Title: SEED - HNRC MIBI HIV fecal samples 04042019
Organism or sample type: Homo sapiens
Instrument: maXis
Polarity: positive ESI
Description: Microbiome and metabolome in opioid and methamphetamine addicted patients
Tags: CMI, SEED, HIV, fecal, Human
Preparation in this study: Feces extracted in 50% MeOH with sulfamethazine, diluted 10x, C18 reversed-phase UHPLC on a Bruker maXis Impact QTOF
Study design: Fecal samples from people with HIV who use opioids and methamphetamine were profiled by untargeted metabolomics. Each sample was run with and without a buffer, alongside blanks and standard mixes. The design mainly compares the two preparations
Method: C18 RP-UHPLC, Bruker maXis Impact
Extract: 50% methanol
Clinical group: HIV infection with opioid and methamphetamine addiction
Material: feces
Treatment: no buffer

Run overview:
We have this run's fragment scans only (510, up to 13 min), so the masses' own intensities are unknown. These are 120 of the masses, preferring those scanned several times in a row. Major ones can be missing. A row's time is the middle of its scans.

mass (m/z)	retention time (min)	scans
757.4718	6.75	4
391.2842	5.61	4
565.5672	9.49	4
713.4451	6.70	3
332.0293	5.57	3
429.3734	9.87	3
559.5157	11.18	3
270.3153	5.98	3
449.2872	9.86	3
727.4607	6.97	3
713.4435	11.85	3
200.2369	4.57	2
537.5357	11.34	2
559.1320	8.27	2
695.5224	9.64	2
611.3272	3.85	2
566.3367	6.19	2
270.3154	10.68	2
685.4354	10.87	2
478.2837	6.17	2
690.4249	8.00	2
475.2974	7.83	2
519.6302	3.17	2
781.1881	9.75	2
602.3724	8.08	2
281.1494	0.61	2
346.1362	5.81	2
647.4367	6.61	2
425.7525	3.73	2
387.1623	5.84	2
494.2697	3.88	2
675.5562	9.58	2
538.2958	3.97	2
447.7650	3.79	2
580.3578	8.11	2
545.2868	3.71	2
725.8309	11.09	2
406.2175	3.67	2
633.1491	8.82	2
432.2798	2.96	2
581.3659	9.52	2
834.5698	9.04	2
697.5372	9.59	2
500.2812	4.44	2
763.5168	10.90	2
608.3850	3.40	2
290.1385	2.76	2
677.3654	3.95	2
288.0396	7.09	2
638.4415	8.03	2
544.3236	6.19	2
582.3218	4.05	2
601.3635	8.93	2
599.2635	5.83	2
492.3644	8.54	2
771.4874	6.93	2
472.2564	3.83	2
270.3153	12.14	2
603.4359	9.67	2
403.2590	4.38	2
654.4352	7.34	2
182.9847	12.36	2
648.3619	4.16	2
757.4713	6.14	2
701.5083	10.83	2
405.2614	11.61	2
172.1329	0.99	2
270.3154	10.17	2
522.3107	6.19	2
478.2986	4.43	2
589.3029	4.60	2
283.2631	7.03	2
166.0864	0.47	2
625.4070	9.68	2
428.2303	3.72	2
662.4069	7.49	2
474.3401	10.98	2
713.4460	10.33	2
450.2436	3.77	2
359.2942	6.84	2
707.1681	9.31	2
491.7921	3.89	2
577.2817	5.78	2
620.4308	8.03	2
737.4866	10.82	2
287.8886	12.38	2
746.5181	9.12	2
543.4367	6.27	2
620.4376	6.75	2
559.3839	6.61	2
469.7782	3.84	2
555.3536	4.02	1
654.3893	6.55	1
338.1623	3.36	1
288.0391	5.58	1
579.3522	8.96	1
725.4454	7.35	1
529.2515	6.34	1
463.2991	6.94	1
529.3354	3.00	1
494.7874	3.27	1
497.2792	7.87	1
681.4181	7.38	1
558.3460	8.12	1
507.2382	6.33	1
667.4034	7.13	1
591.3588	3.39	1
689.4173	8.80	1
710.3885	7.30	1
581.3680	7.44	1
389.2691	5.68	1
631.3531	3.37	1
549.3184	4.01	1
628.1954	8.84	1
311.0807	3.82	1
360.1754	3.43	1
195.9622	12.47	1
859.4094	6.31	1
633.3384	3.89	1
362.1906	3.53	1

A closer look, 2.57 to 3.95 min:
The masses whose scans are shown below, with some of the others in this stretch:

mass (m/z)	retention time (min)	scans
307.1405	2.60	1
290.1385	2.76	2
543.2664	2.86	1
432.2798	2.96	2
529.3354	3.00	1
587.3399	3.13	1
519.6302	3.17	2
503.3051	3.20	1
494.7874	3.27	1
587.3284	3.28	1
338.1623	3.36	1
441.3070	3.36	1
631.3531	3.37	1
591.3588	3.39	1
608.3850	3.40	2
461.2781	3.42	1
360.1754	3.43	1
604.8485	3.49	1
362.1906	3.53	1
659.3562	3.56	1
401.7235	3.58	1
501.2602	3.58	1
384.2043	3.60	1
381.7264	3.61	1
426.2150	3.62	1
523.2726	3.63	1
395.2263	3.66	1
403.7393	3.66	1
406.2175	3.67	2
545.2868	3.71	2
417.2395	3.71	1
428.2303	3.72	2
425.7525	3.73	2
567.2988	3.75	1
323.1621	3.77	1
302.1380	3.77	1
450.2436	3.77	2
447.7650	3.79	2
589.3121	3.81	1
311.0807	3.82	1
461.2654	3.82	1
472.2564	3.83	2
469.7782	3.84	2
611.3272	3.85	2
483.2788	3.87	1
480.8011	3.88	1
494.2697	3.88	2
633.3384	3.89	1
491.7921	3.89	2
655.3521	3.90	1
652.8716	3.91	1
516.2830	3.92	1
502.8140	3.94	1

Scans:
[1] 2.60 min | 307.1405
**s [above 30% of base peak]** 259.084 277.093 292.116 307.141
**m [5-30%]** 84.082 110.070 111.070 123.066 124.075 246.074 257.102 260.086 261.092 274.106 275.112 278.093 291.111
Ranked ion formulas (unconfirmed): C14H19N4O4+, score 0.27. Small ions: 123.066 C5H7N4+.

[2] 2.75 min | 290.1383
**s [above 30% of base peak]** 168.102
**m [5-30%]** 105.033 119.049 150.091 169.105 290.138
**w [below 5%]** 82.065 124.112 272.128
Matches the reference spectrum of Benzoylecgonine. Formula C16H19NO4, ion [M+H]+, structure CN1C2CCC1C(C(=O)O)C(OC(=O)c1ccccc1)C2. Class: Benzenoids > Benzene and substituted derivatives.
Peak assignments: 82.065: C5H8N+; 105.033: C7H5O+ benzoyl; 119.049: C8H7O+; 124.112: C8H14N+; 150.091: C9H12NO+; 168.102: C9H14NO2+; 272.128: C16H18NO3+; 290.138: C16H20NO4+ (precursor)

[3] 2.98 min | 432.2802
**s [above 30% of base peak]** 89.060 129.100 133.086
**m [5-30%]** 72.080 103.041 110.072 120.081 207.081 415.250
Ion formula probably C18H42NO10+. A better scan would help confirm this. (p = 0.78).
Peak assignments: 72.080: C4H10N+; 89.060: C4H9O2+; 103.041: C7H5N+•; 120.081: C8H10N+; 133.086: C6H13O3+

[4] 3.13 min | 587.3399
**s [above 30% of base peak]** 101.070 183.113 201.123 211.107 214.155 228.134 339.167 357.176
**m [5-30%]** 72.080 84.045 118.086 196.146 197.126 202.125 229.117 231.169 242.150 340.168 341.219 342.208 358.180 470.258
Likely formula C26H46N6O9 ([M+H]+, ion C26H47N6O9+). (p = 0.95). Class: Carboxylic acids and derivatives.
Peak assignments: 72.080: C4H10N+; 84.045: C4H6NO+; 101.070: C4H9N2O+; 118.086: C5H12NO2+; 183.113: C9H15N2O2+; 197.126: C8H15N5O+•; 201.123: C9H17N2O3+; 211.107: C10H15N2O3+; 214.155: C10H20N3O2+; 228.134: C10H18N3O3+; 229.117: C8H15N5O3+•; 231.169: C11H23N2O3+; 242.150: C11H20N3O3+; 341.219: C18H31NO5+•; 357.176: C15H25N4O6+; 470.258: C21H36N5O7+

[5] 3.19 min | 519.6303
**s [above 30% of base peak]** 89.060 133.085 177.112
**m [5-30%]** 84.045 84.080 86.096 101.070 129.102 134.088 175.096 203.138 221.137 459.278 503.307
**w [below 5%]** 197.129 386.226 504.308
Small ions: 129.102 C6H13N2O+, 101.070 C4H9N2O+, 89.060 C4H9O2+, 86.096 C5H12N+, 84.080 C5H10N+, 84.045 C4H6NO+.

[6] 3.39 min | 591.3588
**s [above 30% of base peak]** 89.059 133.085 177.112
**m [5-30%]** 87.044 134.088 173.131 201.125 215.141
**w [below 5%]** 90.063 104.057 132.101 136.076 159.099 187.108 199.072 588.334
[M+H]+ of C26H54O14: HO-PEG13-OH, OCCOCCOCCOCCOCCOCCOCCOCCOCCOCCOCCOCCOCCO. (p = 0.93). Class: Organooxygen compounds.
Candidates for C26H54O14 [M+H]+, with the chance of each: HO-PEG13-OH, OCCOCCOCCOCCOCCOCCOCCOCCOCCOCCOCCOCCOCCO (93%); none of these (7%)
Peak assignments: 87.044: C4H7O2+; 89.059: C4H9O2+; 133.085: C6H13O3+; 177.112: C8H17O4+

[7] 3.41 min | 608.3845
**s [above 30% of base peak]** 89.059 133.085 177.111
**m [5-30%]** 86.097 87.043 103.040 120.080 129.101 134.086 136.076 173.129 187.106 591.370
Appears at about the same time as scan 6, and the two masses fit one molecule, C26H54O14, as [M+H]+ there and [M+NH4]+ here. So this ion is probably C26H58NO14+.
Peak assignments: 87.043: C4H7O2+; 89.059: C4H9O2+; 133.085: C6H13O3+

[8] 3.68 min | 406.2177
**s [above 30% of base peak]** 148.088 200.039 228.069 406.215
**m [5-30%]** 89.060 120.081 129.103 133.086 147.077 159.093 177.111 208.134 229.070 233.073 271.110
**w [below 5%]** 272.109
Ranked ion formulas (unconfirmed): C19H37NO4PS+, score 0.08. Small ions: 133.086 C6H13O3+, 120.081 C8H10N+, 89.060 C4H9O2+.

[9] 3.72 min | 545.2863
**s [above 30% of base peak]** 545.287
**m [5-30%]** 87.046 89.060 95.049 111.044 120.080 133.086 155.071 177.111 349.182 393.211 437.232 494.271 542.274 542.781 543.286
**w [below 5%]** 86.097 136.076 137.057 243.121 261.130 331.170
Small ions: 133.086 C6H13O3+, 120.080 C8H10N+, 111.044 C6H7O2+, 95.049 C6H7O+, 89.060 C4H9O2+.

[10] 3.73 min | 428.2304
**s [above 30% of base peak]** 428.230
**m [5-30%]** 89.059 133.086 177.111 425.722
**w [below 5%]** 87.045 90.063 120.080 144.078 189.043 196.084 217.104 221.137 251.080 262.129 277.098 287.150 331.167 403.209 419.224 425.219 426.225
Small ions: 120.080 C8H10N+, 89.059 C4H9O2+.

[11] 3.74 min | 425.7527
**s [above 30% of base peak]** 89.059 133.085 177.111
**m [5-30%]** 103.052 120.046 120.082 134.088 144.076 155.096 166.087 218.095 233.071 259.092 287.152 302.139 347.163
Small ions: 144.076 C5H10N3O2+, 89.059 C4H9O2+.

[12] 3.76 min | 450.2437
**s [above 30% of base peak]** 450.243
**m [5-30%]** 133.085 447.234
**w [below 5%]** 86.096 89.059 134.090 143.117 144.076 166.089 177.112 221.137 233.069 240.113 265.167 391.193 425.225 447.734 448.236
Small ions: 143.117 C7H15N2O+, 133.085 C6H13O3+, 89.059 C4H9O2+, 86.096 C5H12N+.

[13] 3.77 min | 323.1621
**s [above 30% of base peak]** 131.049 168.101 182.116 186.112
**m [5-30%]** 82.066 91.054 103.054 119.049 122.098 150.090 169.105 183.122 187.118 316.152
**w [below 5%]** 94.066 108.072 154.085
Small ions: 103.054 C8H7+, 91.054 C7H7+, 82.066 C5H8N+.

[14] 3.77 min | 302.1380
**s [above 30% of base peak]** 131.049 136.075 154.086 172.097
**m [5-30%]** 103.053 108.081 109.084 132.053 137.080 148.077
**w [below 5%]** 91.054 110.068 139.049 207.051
Composition C17H20NO4+; not identified further. (p = 0.96).
Peak assignments: 91.054: C7H7+; 103.053: C8H7+; 108.081: C7H10N+; 131.049: C9H7O+; 136.075: C8H10NO+; 154.086: C8H12NO2+; 172.097: C8H14NO3+

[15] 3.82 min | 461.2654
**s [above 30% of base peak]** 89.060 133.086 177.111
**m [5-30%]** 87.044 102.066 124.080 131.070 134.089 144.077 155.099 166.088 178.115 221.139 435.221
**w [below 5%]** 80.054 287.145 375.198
Small ions: 133.086 C6H13O3+, 131.070 C6H11O3+, 102.066 C3H8N3O+, 89.060 C4H9O2+, 87.044 C4H7O2+.

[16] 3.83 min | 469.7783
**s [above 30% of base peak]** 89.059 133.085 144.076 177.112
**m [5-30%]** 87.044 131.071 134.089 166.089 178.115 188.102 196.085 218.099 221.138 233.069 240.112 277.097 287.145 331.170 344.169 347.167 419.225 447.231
Small ions: 89.059 C4H9O2+, 87.044 C4H7O2+.

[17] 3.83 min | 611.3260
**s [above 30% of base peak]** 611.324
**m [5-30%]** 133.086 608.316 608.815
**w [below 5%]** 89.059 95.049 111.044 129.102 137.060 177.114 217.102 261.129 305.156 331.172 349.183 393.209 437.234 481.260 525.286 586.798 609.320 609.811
Small ions: 133.086 C6H13O3+, 111.044 C6H7O2+, 95.049 C6H7O+, 89.059 C4H9O2+.

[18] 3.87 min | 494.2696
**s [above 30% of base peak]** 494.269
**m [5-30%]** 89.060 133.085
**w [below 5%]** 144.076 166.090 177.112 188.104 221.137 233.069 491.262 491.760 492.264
Small ions: 144.076 C5H10N3O2+, 89.060 C4H9O2+.

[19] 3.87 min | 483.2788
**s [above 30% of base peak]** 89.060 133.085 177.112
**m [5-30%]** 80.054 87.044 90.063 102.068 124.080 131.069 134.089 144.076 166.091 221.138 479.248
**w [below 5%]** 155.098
Small ions: 144.076 C5H10N3O2+, 133.085 C6H13O3+, 89.060 C4H9O2+, 87.044 C4H7O2+.

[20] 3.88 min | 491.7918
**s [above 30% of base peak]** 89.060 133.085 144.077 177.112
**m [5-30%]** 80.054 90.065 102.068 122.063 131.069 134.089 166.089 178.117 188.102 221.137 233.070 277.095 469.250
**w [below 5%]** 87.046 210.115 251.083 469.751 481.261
Small ions: 144.077 C5H10N3O2+, 133.085 C6H13O3+, 89.060 C4H9O2+.

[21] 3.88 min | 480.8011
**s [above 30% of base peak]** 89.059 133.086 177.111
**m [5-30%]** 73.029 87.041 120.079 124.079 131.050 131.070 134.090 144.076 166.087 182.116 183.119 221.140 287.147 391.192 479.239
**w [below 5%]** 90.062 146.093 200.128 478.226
Small ions: 133.086 C6H13O3+, 131.070 C6H11O3+, 89.059 C4H9O2+, 73.029 C3H5O2+.

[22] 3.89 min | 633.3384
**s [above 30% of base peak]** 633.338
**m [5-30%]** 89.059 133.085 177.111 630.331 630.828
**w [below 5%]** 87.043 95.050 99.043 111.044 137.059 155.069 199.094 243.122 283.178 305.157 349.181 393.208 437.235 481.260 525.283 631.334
Small ions: 133.085 C6H13O3+, 111.044 C6H7O2+, 89.059 C4H9O2+.

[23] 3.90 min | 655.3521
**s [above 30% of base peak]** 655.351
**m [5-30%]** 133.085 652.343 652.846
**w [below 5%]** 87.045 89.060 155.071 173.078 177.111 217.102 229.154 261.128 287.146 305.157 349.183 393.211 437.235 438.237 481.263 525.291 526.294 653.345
Ion formula probably C30H55O15+. A better scan would help confirm this.

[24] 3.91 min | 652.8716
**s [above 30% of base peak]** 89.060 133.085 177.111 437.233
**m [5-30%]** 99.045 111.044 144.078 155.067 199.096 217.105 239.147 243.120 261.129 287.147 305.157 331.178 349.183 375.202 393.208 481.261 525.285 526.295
Small ions: 133.085 C6H13O3+, 111.044 C6H7O2+, 99.045 C5H7O2+, 89.060 C4H9O2+.

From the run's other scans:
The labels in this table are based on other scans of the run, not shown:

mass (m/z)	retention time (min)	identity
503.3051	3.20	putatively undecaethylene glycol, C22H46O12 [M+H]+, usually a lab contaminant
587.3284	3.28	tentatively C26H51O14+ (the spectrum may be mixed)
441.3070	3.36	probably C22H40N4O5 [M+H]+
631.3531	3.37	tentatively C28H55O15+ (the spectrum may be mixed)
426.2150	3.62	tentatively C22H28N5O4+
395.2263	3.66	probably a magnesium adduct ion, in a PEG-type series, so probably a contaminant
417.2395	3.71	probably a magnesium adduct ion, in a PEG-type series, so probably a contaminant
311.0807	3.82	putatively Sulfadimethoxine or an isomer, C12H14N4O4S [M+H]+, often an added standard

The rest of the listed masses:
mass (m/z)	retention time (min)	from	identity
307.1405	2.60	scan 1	unknown
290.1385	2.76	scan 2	putatively Benzoylecgonine, C16H19NO4 [M+H]+
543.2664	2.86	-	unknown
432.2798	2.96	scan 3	tentatively C18H42NO10+
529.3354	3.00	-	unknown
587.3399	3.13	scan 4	probably C26H46N6O9 [M+H]+
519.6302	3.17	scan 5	unknown
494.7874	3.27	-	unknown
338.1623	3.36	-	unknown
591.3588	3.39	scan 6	HO-PEG13-OH, C26H54O14 [M+H]+, usually a lab contaminant
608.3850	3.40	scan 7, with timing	probably [M+NH4]+ of the molecule that gives 591.3588 (HO-PEG13-OH), usually a lab contaminant
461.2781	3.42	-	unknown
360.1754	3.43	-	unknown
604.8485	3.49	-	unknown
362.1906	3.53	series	probably a PEG-type polymer or detergent, one of a series with steps of C2H4O
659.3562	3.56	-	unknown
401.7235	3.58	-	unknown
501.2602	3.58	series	probably a PEG-type polymer or detergent, one of a series with steps of C2H4O
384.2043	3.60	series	probably a PEG-type polymer or detergent, one of a series with steps of C2H4O
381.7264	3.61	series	probably a PEG-type polymer or detergent, one of a series with steps of C2H4O
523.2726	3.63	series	probably a PEG-type polymer or detergent, one of a series with steps of C2H4O
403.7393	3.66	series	probably a PEG-type polymer or detergent, one of a series with steps of C2H4O
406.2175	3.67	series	probably a PEG-type polymer or detergent, one of a series with steps of C2H4O
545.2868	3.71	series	probably a PEG-type polymer or detergent, one of a series with steps of C2H4O
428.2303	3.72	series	probably a PEG-type polymer or detergent, one of a series with steps of C2H4O
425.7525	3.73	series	probably a PEG-type polymer or detergent, one of a series with steps of C2H4O
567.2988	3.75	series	probably a PEG-type polymer or detergent, one of a series with steps of C2H4O
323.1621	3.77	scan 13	unknown
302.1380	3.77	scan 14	C17H20NO4+
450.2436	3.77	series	probably a PEG-type polymer or detergent, one of a series with steps of C2H4O
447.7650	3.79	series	probably a PEG-type polymer or detergent, one of a series with steps of C2H4O
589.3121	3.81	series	probably a PEG-type polymer or detergent, one of a series with steps of C2H4O
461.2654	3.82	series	probably a PEG-type polymer or detergent, one of a series with steps of C2H4O
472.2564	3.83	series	probably a PEG-type polymer or detergent, one of a series with steps of C2H4O
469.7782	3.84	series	probably a PEG-type polymer or detergent, one of a series with steps of C2H4O
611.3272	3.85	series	probably a PEG-type polymer or detergent, one of a series with steps of C2H4O
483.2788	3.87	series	probably a PEG-type polymer or detergent, one of a series with steps of C2H4O
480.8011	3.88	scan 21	unknown
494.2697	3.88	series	probably a PEG-type polymer or detergent, one of a series with steps of C2H4O
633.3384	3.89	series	probably a PEG-type polymer or detergent, one of a series with steps of C2H4O
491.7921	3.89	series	probably a PEG-type polymer or detergent, one of a series with steps of C2H4O
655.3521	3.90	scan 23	tentatively C30H55O15+, in a PEG-type series, so probably a contaminant
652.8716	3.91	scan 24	unknown
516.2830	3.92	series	probably a PEG-type polymer or detergent, one of a series with steps of C2H4O
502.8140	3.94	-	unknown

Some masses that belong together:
- At 3.39 min, 2 masses probably come from one molecule, HO-PEG13-OH (C26H54O14), usually a lab contaminant: 591.3588 [M+H]+ and 608.3850 [M+NH4]+.